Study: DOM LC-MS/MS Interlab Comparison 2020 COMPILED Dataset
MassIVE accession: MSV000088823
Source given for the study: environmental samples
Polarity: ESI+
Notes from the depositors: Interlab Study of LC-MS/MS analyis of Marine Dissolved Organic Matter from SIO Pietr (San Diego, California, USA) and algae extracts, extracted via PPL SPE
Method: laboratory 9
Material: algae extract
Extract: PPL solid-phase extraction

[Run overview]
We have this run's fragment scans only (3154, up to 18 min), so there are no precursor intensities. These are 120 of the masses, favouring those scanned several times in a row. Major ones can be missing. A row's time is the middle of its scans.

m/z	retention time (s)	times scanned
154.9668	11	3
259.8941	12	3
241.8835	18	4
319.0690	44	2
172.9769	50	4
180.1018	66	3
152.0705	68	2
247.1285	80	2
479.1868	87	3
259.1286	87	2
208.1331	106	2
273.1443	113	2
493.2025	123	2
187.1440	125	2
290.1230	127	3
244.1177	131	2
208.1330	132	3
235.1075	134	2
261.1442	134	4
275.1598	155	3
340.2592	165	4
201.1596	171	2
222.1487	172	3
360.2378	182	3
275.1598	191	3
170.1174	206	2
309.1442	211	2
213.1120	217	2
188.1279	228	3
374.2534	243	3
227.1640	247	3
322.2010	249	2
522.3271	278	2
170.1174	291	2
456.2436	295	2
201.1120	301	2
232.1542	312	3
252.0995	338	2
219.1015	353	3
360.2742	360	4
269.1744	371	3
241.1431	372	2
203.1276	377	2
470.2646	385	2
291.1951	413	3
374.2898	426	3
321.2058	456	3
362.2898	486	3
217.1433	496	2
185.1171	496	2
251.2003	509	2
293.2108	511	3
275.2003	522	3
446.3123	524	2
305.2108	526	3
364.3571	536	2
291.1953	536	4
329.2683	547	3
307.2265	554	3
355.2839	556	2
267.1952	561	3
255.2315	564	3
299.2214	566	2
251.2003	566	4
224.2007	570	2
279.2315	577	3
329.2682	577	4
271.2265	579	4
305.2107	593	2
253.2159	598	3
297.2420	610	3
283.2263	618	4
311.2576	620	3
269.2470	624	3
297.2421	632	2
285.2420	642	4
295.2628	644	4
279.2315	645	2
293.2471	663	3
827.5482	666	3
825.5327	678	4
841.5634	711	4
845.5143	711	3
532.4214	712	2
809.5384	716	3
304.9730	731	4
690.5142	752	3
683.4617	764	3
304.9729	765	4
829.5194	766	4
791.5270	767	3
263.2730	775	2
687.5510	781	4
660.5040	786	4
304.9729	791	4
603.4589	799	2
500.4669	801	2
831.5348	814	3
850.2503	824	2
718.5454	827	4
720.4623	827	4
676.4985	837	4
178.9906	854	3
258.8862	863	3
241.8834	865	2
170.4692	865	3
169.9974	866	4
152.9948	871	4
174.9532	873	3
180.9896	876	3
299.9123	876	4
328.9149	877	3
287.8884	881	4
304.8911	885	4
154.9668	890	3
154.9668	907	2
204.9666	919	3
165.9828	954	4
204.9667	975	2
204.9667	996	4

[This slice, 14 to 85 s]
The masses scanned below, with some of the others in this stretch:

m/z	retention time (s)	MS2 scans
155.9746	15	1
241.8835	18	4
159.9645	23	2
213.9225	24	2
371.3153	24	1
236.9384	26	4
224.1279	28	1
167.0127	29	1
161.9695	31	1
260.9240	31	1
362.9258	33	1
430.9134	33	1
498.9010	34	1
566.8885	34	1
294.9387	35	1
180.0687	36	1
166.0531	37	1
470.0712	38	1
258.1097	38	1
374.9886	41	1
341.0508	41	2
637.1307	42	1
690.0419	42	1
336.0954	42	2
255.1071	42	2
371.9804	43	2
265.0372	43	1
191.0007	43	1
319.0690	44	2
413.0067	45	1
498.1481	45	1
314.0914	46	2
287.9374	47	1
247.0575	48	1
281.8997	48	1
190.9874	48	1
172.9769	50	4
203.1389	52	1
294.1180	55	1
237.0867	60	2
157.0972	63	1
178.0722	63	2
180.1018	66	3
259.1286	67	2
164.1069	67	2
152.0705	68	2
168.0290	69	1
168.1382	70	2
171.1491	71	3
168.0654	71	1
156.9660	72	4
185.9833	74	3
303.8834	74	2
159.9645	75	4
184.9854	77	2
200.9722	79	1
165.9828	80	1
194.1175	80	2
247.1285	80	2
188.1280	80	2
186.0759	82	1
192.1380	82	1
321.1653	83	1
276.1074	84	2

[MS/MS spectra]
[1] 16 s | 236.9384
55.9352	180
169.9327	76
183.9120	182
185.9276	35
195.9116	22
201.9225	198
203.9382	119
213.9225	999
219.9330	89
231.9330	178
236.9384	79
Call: Likely inorganic or metal-containing ion.

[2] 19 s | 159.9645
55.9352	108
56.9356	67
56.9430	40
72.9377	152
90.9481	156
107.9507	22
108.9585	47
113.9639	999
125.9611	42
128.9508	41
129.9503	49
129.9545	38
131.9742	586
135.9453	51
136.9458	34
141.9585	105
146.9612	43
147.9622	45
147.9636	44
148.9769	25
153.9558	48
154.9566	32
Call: Likely inorganic or metal-containing ion.

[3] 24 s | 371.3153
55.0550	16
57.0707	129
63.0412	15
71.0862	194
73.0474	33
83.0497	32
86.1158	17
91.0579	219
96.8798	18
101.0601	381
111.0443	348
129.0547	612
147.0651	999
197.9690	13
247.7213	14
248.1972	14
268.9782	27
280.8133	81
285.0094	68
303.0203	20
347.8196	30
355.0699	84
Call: Likely Di(2-ethylhexyl) adipate, CCCCC(CC)COC(=O)CCCCC(=O)OCC(CC)CCCC or a close isomer (C22H42O4, [M+H]+).
Fragment ions: m/z 147.0651 C6H11O4+ | m/z 129.0547 C6H9O3+ | m/z 111.0443 C6H7O2+ | m/z 101.0601 C5H9O2+ | m/z 71.0862 C5H11+ | m/z 57.0707 C4H9+
Structure candidates for C22H42O4 [M+H]+, most likely first: 43% Di(2-ethylhexyl) adipate, CCCCC(CC)COC(=O)CCCCC(=O)OCC(CC)CCCC | 57% not listed

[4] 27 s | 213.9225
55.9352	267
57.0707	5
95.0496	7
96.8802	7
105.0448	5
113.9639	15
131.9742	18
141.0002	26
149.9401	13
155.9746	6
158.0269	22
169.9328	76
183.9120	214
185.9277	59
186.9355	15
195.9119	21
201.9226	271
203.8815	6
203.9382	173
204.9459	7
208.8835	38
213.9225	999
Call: Likely inorganic or metal-containing ion.

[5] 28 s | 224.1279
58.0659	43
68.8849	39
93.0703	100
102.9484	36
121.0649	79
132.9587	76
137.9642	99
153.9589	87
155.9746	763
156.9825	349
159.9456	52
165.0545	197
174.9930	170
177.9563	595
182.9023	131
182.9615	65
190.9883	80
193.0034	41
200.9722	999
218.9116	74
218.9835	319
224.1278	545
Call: Composition C12H18NO3+; not identified further. This scan alone may not settle the call. Some main peaks are unassigned, so the spectrum may be mixed.

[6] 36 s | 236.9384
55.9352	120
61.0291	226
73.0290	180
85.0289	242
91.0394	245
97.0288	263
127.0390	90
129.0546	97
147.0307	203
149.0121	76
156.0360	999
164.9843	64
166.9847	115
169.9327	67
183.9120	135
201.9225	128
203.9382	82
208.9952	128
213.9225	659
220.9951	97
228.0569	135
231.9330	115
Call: Likely inorganic or metal-containing ion. This scan alone may not settle the call.

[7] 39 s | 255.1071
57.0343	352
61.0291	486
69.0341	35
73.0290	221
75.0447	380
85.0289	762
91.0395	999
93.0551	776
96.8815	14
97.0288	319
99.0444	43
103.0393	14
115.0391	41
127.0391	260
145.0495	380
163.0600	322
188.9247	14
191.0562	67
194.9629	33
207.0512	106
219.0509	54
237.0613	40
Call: [M+H]+ of C9H18O8; a weak lead is OCC(O)COC1OC(CO)C(O)C(O)C1O or something close to it.
Fragment ions: m/z 207.0512 C7H11O7+ | m/z 191.0562 C7H11O6+ | m/z 163.0600 C6H11O5+ | m/z 145.0495 C6H9O4+ | m/z 127.0391 C6H7O3+ | m/z 115.0391 C5H7O3+ | m/z 99.0444 C5H7O2+ | m/z 97.0288 C5H5O2+ | m/z 93.0551 C3H9O3+ | m/z 91.0395 C3H7O3+ | m/z 85.0289 C4H5O2+ | m/z 75.0447 C3H7O2+ | m/z 73.0290 C3H5O2+ | m/z 61.0291 C2H5O2+ | m/z 57.0343 C3H5O+

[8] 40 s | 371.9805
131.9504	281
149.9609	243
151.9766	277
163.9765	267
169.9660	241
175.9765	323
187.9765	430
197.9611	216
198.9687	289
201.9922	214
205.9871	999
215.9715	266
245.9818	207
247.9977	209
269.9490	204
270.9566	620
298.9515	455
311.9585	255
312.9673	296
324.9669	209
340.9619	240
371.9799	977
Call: Likely inorganic or metal-containing ion.

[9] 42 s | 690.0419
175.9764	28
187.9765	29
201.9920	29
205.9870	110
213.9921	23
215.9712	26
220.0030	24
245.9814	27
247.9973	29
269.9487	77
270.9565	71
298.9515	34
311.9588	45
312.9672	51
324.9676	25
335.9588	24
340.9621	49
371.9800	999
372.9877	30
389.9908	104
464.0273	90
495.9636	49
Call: Likely inorganic or metal-containing ion.

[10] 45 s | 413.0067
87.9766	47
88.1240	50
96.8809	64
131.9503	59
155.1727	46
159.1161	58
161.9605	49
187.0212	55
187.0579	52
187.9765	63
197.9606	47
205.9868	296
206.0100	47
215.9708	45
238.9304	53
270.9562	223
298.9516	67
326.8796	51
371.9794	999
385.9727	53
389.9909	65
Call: Likely inorganic or metal-containing ion.

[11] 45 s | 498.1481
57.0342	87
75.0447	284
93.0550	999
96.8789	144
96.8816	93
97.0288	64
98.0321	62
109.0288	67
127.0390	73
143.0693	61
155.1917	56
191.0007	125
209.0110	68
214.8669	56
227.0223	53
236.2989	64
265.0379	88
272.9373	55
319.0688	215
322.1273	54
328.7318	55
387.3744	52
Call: Ion C15H32NO15S+, likely [M+NH4]+ of C15H28O15S; structure open. Likely class: Glycerolipids.
Fragment ions: m/z 265.0379 C9H13O7S+ | m/z 227.0223 C6H11O7S+ | m/z 191.0007 C6H7O5S+ | m/z 127.0390 C6H7O3+ | m/z 109.0288 C6H5O2+ | m/z 97.0288 C5H5O2+ | m/z 93.0550 C3H9O3+ | m/z 75.0447 C3H7O2+ | m/z 57.0342 C3H5O+

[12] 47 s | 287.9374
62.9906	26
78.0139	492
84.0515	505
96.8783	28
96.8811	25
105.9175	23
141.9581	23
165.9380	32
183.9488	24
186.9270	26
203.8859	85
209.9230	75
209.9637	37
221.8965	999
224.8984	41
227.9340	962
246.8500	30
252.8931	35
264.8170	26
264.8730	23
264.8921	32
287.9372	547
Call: Likely inorganic or metal-containing ion.

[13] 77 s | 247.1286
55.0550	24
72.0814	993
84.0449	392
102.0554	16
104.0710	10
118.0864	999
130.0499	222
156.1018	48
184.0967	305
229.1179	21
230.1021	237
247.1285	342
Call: Likely gamma-glutamylvaline, CC(C)C(NC(=O)CCC(N)C(=O)O)C(=O)O (C10H18N2O5, [M+H]+).
Fragment ions: m/z 247.1285 C10H19N2O5+ precursor | m/z 230.1021 C10H16NO5+ | m/z 184.0967 C9H14NO3+ | m/z 156.1018 C8H14NO2+ | m/z 130.0499 C5H8NO3+ (*C(=O)CCC(N)C(=O)O) | m/z 118.0864 C5H12NO2+ (*NC(C(=O)O)C(C)C) | m/z 84.0449 C4H6NO+ | m/z 72.0814 C4H10N+ valine immonium
Structure candidates for C10H18N2O5 [M+H]+, most likely first: 71% gamma-glutamylvaline, CC(C)C(NC(=O)CCC(N)C(=O)O)C(=O)O | 4% 2-amino-5-[[(1S)-1-carboxybutyl]amino]-5-oxopentanoic acid, CCCC(NC(=O)CCC(N)C(=O)O)C(=O)O | 25% not listed

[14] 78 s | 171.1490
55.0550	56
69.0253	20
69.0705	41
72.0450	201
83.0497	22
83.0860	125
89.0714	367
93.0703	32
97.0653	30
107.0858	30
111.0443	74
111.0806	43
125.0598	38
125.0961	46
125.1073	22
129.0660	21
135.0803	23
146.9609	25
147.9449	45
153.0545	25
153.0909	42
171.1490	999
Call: Ion C9H19N2O+, likely [M+H]+ of C9H18N2O; structure open. This scan alone may not settle the call.
Fragment ions: m/z 171.1490 C9H19N2O+ precursor | m/z 125.1073 C7H13N2+ | m/z 125.0961 C8H13O+ | m/z 111.0806 C7H11O+ | m/z 107.0858 C8H11+ | m/z 97.0653 C6H9O+ | m/z 93.0703 C7H9+ | m/z 89.0714 C3H9N2O+ | m/z 83.0860 C6H11+ | m/z 83.0497 C5H7O+ | m/z 72.0450 C3H6NO+ | m/z 69.0705 C5H9+ | m/z 55.0550 C4H7+

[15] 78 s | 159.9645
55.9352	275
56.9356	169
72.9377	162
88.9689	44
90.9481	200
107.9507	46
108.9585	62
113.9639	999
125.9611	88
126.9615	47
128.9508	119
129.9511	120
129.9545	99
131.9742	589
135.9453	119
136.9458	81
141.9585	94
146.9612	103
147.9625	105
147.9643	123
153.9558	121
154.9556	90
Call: Likely inorganic or metal-containing ion.

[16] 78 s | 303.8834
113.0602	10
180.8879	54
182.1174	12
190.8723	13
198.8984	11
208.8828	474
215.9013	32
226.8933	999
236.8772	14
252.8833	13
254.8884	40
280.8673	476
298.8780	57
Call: Likely inorganic or metal-containing ion.

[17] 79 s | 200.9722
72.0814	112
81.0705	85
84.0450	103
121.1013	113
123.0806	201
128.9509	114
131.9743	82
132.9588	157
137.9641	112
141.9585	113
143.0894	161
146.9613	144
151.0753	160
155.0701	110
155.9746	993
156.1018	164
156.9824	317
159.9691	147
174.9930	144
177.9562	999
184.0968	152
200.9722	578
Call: Likely inorganic or metal-containing ion. This scan alone may not settle the call.

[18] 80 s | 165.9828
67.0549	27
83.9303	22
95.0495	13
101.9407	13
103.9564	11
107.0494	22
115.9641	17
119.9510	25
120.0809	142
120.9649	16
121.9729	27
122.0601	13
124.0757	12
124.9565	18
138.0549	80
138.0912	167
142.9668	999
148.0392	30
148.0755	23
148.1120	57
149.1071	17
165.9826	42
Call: Likely inorganic or metal-containing ion.

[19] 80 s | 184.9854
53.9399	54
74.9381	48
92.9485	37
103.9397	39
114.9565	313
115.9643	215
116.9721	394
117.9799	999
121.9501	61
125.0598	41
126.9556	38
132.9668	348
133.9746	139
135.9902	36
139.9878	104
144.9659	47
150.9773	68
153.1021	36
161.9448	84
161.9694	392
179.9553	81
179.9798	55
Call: Likely inorganic or metal-containing ion.

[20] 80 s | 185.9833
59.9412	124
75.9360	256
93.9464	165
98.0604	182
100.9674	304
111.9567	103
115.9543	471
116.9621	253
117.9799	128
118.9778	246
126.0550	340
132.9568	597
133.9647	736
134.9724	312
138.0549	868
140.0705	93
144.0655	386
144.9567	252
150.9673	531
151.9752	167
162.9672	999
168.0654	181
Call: Likely inorganic or metal-containing ion.

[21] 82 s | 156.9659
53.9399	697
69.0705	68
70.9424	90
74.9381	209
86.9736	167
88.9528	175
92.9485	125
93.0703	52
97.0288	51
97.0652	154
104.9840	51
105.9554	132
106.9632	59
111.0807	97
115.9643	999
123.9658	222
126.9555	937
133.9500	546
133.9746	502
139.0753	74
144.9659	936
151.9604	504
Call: Likely inorganic or metal-containing ion.

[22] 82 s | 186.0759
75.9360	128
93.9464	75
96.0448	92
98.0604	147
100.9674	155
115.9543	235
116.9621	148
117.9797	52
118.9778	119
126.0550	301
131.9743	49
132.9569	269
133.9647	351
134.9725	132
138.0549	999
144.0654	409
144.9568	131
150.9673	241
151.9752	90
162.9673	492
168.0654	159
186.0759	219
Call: Ion C8H12NO4+, likely [M+H]+ of C8H11NO4; structure open. Some main peaks are unassigned, so the spectrum may be mixed.

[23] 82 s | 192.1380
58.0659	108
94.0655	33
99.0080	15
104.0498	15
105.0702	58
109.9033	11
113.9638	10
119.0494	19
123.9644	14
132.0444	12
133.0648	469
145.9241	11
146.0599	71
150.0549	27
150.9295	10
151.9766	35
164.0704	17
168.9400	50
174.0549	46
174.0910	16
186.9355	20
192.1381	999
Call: Tentatively (4-acetylphenyl)methyl-trimethylazanium, CC(=O)c1ccc(C[N+](C)(C)C)cc1 (C12H18NO, [M]+). This scan alone may not settle the call.
Fragment ions: m/z 192.1381 C12H18NO+ precursor | m/z 133.0648 C9H9O+ | m/z 119.0494 C8H7O+ | m/z 105.0702 C8H9+ | m/z 94.0655 C6H8N+ | m/z 58.0659 C3H8N+
Structure candidates for C12H18NO [M]+, most likely first: 70% (4-acetylphenyl)methyl-trimethylazanium, CC(=O)c1ccc(C[N+](C)(C)C)cc1 | 30% not listed

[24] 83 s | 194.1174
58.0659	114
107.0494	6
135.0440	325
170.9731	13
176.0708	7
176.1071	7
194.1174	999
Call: Ion C11H16NO2+, likely [M]+ of C11H16NO2; structure open.
Fragment ions: m/z 194.1174 C11H16NO2+ precursor | m/z 135.0440 C8H7O2+ | m/z 58.0659 C3H8N+
Structure candidates for C11H16NO2 [M]+, most likely first: 53% (4-carboxyphenyl)methyl-trimethylazanium, C[N+](C)(C)Cc1ccc(C(=O)O)cc1 | 6% (3-carboxyphenyl)methyl-trimethylazanium, C[N+](C)(C)Cc1cccc(C(=O)O)c1 | 41% not listed

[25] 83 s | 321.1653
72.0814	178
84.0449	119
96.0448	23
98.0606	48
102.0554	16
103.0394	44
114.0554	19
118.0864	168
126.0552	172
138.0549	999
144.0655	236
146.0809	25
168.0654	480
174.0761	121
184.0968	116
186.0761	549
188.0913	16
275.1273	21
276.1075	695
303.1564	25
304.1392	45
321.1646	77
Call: Ion C13H25N2O7+, likely [M+H]+ of C13H24N2O7; structure open.
Fragment ions: m/z 321.1646 C13H25N2O7+ precursor | m/z 304.1392 C13H22NO7+ | m/z 276.1075 C11H18NO7+ | m/z 186.0761 C8H12NO4+ | m/z 184.0968 C9H14NO3+ | m/z 174.0761 C7H12NO4+ | m/z 168.0654 C8H10NO3+ | m/z 144.0655 C6H10NO3+ | m/z 138.0549 C7H8NO2+ | m/z 126.0552 C6H8NO2+ | m/z 118.0864 C5H12NO2+ | m/z 103.0394 C4H7O3+ | m/z 98.0606 C5H8NO+ | m/z 84.0449 C4H6NO+ | m/z 72.0814 C4H10N+

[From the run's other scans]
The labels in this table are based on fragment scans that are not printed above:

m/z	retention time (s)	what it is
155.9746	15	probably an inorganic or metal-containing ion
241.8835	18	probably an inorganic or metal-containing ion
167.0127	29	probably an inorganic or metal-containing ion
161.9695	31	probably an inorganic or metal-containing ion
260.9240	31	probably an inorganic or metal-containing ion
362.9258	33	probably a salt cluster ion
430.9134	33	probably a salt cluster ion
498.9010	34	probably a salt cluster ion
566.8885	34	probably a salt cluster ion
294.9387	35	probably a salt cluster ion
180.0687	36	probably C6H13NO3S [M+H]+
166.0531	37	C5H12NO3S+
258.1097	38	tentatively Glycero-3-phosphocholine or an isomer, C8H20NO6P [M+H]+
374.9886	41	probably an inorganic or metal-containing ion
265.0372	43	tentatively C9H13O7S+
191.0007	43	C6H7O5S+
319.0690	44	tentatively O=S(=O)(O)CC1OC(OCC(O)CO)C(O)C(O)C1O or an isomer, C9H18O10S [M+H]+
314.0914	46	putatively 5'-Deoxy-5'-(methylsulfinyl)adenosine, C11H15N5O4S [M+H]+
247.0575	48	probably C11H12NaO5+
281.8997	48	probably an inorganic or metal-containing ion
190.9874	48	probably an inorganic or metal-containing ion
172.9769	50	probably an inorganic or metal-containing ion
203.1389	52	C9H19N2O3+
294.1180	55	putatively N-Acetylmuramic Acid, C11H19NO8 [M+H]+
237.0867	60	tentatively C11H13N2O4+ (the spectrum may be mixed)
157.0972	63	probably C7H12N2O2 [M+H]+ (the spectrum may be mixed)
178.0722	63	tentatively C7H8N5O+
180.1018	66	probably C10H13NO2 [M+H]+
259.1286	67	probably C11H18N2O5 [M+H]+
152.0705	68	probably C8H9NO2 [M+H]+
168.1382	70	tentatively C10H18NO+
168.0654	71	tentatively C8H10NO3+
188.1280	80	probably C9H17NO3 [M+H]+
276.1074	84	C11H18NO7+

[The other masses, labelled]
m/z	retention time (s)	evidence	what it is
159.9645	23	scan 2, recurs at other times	probably an inorganic or metal-containing ion (perhaps background, or a peak's tail)
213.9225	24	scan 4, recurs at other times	probably an inorganic or metal-containing ion (perhaps background, or a peak's tail)
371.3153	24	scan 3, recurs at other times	likely Di(2-ethylhexyl) adipate or an isomer, C22H42O4 [M+H]+, usually a lab contaminant (perhaps background, or a peak's tail)
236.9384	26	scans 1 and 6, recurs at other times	probably an inorganic or metal-containing ion (perhaps background, or a peak's tail)
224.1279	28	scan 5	probably C12H18NO3+ (the spectrum may be mixed)
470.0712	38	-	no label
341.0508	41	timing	probably [M+Na]+ of the molecule that gives 319.0690 (tentatively O=S(=O)(O)CC1OC(OCC(O)CO)C(O)C(O)C1O or an isomer)
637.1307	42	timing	probably [2M+H]+ of the molecule that gives 319.0690 (tentatively O=S(=O)(O)CC1OC(OCC(O)CO)C(O)C(O)C1O or an isomer)
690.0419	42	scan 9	probably an inorganic or metal-containing ion
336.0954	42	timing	probably [M+NH4]+ of the molecule that gives 319.0690 (tentatively O=S(=O)(O)CC1OC(OCC(O)CO)C(O)C(O)C1O or an isomer)
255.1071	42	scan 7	tentatively OCC(O)COC1OC(CO)C(O)C(O)C1O or an isomer, C9H18O8 [M+H]+
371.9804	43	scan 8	probably an inorganic or metal-containing ion
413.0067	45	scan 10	probably an inorganic or metal-containing ion
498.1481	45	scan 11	probably C15H28O15S [M+NH4]+
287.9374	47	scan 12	probably an inorganic or metal-containing ion
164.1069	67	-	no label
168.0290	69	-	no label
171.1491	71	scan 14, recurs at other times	probably C9H18N2O [M+H]+ (perhaps background, or a peak's tail)
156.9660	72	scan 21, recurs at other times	probably an inorganic or metal-containing ion (perhaps background, or a peak's tail)
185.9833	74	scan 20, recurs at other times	probably an inorganic or metal-containing ion (perhaps background, or a peak's tail)
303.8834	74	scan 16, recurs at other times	probably an inorganic or metal-containing ion (perhaps background, or a peak's tail)
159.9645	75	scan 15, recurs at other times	probably an inorganic or metal-containing ion (perhaps background, or a peak's tail)
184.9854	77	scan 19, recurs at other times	probably an inorganic or metal-containing ion (perhaps background, or a peak's tail)
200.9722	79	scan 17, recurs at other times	probably an inorganic or metal-containing ion (perhaps background, or a peak's tail)
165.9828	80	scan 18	probably an inorganic or metal-containing ion
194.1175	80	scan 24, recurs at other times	probably C11H16NO2 [M]+ (perhaps background, or a peak's tail)
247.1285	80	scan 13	likely gamma-glutamylvaline, C10H18N2O5 [M+H]+
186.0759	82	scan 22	probably C8H11NO4 [M+H]+ (the spectrum may be mixed)
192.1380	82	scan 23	tentatively (4-acetylphenyl)methyl-trimethylazanium, C12H18NO [M]+
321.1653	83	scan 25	probably C13H24N2O7 [M+H]+

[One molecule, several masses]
- At 44 s, 4 masses probably come from one molecule, tentatively O=S(=O)(O)CC1OC(OCC(O)CO)C(O)C(O)C1O or an isomer (C9H18O10S): 319.0690 [M+H]+, 341.0508 [M+Na]+, 336.0954 [M+NH4]+ and 637.1307 [2M+H]+.